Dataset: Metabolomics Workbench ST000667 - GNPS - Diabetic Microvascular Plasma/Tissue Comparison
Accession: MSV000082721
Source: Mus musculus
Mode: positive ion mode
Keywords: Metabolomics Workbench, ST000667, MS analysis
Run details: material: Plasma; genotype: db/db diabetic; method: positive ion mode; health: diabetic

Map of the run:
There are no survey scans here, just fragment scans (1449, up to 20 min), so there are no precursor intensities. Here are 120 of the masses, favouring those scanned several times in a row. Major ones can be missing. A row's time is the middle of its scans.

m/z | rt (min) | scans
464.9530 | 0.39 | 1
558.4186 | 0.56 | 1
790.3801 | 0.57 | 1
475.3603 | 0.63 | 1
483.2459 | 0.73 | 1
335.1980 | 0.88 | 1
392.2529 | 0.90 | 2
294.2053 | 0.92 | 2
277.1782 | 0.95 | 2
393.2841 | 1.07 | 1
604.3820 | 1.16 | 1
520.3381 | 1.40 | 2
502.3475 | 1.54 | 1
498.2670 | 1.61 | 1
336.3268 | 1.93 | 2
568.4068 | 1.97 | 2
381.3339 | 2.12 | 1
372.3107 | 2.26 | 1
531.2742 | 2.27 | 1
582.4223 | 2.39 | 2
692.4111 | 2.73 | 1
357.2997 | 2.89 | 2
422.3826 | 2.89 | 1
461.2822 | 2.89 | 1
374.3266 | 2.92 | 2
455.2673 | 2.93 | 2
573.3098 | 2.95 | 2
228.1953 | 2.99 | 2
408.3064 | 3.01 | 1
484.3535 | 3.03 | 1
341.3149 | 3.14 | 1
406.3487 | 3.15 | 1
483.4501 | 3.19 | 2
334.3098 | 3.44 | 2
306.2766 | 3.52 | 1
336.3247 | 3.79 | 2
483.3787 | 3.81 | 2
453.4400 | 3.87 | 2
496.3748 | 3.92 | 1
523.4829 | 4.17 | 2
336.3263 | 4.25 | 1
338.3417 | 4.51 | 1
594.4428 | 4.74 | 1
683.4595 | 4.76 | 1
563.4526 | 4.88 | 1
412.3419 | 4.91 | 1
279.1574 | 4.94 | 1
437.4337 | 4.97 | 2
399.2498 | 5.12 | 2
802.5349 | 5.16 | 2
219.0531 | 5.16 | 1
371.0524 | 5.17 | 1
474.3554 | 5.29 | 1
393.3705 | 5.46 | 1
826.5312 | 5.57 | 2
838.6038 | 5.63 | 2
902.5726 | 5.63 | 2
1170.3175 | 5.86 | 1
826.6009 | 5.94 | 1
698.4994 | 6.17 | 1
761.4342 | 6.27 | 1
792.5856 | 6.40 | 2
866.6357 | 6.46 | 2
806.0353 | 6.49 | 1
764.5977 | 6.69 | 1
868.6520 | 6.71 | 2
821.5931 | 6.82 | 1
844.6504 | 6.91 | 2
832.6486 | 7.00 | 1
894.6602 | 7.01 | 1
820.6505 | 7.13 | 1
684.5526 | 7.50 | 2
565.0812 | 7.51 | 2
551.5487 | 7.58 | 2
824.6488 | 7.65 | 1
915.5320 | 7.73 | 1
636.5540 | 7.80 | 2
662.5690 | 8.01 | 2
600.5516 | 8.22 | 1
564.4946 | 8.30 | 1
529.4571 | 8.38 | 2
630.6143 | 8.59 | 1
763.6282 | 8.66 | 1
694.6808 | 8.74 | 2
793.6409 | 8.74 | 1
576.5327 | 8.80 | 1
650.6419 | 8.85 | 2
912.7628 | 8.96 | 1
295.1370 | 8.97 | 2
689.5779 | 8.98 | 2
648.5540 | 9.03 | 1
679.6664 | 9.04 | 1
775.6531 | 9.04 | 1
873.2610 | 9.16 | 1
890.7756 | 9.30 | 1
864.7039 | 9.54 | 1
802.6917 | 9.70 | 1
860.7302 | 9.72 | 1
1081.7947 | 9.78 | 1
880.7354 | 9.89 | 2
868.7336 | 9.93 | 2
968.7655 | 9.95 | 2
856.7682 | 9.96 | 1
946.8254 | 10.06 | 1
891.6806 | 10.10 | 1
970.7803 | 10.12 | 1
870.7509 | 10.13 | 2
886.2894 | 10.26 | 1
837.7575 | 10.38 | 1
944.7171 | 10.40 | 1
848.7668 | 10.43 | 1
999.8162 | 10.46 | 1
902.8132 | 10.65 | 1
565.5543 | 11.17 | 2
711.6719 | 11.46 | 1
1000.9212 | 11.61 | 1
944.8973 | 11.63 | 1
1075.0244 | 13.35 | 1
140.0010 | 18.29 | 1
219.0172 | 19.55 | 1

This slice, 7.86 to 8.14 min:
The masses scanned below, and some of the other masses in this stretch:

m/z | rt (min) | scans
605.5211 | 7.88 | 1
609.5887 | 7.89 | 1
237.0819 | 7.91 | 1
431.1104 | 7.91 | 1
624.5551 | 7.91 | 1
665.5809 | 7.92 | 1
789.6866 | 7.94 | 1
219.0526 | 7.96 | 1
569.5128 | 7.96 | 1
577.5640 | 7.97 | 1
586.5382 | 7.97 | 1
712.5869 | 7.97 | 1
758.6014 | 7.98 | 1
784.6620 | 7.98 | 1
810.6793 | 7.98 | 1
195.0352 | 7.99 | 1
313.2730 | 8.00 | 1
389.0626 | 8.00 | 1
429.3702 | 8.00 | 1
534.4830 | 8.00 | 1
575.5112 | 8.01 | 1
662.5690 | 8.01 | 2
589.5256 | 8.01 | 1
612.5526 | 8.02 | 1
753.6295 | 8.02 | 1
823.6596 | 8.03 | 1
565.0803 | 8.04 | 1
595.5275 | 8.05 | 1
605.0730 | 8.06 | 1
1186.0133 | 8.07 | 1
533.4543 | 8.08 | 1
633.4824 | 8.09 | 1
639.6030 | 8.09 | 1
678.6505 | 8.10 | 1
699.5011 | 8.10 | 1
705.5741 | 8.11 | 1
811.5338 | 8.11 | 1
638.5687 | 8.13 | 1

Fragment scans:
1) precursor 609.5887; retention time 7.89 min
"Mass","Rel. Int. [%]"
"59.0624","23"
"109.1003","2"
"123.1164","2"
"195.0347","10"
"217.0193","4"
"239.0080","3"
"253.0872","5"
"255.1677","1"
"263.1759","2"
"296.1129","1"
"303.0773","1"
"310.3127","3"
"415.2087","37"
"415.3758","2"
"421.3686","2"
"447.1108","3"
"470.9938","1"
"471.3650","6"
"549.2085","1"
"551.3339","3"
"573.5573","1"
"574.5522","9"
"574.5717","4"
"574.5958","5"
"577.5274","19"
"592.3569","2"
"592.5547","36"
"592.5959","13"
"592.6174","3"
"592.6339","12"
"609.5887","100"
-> Losses from the precursor: H2O + NH3 to 574.5522. By mass alone: 123.1164 C9H15+. Formula: undetermined. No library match.

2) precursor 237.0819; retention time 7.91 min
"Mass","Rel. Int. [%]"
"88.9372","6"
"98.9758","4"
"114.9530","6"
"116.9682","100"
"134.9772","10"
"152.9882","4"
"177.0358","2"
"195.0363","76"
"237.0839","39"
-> Likely inorganic or metal-containing ion. Confidence 0.93.

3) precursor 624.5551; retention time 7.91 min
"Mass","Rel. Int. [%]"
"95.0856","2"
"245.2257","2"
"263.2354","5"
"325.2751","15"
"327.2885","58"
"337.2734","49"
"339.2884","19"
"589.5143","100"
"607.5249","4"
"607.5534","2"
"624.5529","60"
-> Lipid: DG 35:2 (C38H70O5, [M+NH4]+).
Fragment ions:
- 263.2354 = C18H31O+
- 325.2751 = C20H37O3+
- 327.2885 = C20H39O3+
- 337.2734 = C21H37O3+
- 339.2884 = C21H39O3+
- 624.5529 = C38H74NO5+ (precursor)

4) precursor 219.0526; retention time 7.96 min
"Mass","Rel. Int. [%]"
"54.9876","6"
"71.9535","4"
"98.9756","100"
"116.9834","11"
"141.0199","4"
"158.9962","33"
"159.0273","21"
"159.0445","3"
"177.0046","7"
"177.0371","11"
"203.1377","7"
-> Likely metal adduct ion. Confidence 0.60.

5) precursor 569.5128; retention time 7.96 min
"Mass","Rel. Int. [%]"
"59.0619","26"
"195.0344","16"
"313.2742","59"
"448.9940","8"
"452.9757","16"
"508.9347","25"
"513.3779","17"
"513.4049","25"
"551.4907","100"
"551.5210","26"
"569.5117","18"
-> Ion formula probably C35H69O5+.

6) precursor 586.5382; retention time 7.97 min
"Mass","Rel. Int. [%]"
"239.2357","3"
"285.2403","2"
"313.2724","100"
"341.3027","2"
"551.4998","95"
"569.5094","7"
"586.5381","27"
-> Fragments are those of a diacylglycerol. Mass fits DG 16:0_16:0, C35H68O5, as [M+NH4]+. The spectrum gives chain length, not branching or attachment site.
Fragment ions:
- 313.2724 = C19H37O3+
- 551.4998 = C35H67O4+
- 586.5381 = C35H72NO5+ (precursor)

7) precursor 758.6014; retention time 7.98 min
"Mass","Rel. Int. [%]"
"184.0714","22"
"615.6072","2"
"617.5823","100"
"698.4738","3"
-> The ion is C43H85NO7P+. Confidence 0.91. Likely class: Glycerophospholipids.

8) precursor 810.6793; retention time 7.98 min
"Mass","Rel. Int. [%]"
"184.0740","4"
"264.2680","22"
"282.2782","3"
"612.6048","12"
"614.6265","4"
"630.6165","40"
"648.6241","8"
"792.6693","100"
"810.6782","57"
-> Tentatively the lipid HexCer 42:2;O2 (C48H91NO8, [M+H]+). Confidence 0.55.
Fragment ions:
- 264.2680 = C18H34N+
- 630.6165 = C42H80NO2+
- 792.6693 = C48H90NO7+
- 810.6782 = C48H92NO8+ (precursor)

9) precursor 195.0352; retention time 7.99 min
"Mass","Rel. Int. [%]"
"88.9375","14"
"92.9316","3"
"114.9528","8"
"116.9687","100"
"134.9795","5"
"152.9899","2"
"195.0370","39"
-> Likely inorganic or metal-containing ion. Confidence 0.80.

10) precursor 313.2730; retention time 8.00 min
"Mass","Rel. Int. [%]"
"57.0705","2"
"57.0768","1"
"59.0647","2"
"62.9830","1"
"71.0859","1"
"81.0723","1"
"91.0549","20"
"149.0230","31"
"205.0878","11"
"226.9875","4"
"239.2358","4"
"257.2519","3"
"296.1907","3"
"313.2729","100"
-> The ion is C19H37O3+. May be an in-source fragment.

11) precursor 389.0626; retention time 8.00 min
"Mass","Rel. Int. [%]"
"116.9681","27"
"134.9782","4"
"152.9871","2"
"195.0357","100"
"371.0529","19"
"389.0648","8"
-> Possibly a dimer of the ion at 195.0357. Losses from the precursor: H2O to 371.0529. Formula: undetermined. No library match.

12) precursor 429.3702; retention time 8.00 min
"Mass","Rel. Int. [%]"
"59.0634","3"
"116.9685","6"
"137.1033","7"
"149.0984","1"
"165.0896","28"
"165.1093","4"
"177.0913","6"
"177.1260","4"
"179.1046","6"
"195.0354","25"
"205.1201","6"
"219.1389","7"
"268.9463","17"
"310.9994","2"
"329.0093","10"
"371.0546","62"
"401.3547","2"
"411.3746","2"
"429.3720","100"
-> Ion formula probably C29H49O2+. This spectrum alone may not be enough to confirm it.

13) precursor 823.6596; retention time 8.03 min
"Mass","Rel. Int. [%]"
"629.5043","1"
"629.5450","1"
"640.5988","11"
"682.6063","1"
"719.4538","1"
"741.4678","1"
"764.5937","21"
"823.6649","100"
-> The ion is C46H93N2NaO6P+. Confidence 0.96. Likely class: Sphingolipids.
Fragment ions:
- 764.5937 = C43H84NNaO6P+
- 823.6649 = C46H93N2NaO6P+ (precursor)

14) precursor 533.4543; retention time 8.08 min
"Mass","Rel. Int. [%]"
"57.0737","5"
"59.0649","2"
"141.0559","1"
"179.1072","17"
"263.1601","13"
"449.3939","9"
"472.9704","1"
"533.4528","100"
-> Ion formula probably C34H61O4+. This scan alone may not settle the call.

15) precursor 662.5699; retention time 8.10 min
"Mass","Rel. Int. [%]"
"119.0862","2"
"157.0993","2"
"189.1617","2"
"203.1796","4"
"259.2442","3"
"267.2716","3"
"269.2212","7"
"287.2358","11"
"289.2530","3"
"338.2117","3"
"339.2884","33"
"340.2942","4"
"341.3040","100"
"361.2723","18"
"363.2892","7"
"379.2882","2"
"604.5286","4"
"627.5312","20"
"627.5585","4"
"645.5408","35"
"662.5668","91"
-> [M+NH4]+ of DG 38:4, C41H72O5 (rule-based lipid annotation). Only the total of carbons and double bonds is known.
Fragment ions:
- 287.2358 = C20H31O+
- 339.2884 = C21H39O3+
- 341.3040 = C21H41O3+
- 361.2723 = C23H37O3+
- 363.2892 = C23H39O3+
- 627.5312 = C41H71O4+
- 662.5668 = C41H76NO5+ (precursor)

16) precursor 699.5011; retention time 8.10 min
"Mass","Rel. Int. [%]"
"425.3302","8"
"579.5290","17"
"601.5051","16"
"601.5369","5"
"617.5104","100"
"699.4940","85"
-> Likely inorganic or metal-containing ion. Confidence 0.80.

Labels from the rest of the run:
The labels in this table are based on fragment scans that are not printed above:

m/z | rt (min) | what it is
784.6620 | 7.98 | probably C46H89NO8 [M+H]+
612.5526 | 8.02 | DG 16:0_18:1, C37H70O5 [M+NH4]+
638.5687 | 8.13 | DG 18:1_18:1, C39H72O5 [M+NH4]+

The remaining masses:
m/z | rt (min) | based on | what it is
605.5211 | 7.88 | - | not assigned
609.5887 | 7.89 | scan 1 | not assigned
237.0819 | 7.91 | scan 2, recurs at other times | probably an inorganic or metal-containing ion (perhaps background, or a peak's tail)
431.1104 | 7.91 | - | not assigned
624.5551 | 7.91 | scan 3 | DG 35:2, C38H70O5 [M+NH4]+
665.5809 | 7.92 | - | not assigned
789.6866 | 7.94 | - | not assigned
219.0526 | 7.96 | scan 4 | probably a metal adduct ion
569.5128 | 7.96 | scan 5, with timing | probably [M+H]+ of the molecule that gives 586.5382 (DG 16:0_16:0)
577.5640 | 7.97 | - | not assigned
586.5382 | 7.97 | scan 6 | DG 16:0_16:0, C35H68O5 [M+NH4]+
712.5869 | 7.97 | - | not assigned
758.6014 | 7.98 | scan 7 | C43H85NO7P+
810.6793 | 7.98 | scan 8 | tentatively HexCer 42:2;O2, C48H91NO8 [M+H]+
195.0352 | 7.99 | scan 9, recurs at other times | probably an inorganic or metal-containing ion (perhaps background, or a peak's tail)
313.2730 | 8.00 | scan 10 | probably C19H37O3+
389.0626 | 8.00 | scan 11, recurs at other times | not assigned (perhaps background, or a peak's tail)
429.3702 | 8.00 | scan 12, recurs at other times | tentatively C29H49O2+ (perhaps background, or a peak's tail)
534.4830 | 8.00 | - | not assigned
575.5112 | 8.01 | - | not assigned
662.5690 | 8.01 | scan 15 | DG 38:4, C41H72O5 [M+NH4]+
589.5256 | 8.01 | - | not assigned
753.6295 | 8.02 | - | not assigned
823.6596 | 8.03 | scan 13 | C46H93N2NaO6P+
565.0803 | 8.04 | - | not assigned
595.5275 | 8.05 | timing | probably [M+H]+ of the molecule that gives 612.5526 (DG 16:0_18:1)
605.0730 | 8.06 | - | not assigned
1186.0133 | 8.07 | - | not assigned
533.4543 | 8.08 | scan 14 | tentatively C34H61O4+
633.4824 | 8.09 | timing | probably [M+K]+ of the molecule that gives 612.5526 (DG 16:0_18:1)
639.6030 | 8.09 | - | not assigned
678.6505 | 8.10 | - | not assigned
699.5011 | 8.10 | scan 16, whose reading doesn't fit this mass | not assigned
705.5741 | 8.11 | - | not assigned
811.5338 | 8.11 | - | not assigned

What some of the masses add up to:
- At 7.97 min, 2 masses probably come from one molecule, DG 16:0_16:0 (C35H68O5): 586.5382 [M+NH4]+ and 569.5128 [M+H]+.
- At 8.02 min, 3 masses probably come from one molecule, DG 16:0_18:1 (C37H70O5): 612.5526 [M+NH4]+, 595.5275 [M+H]+ and 633.4824 [M+K]+.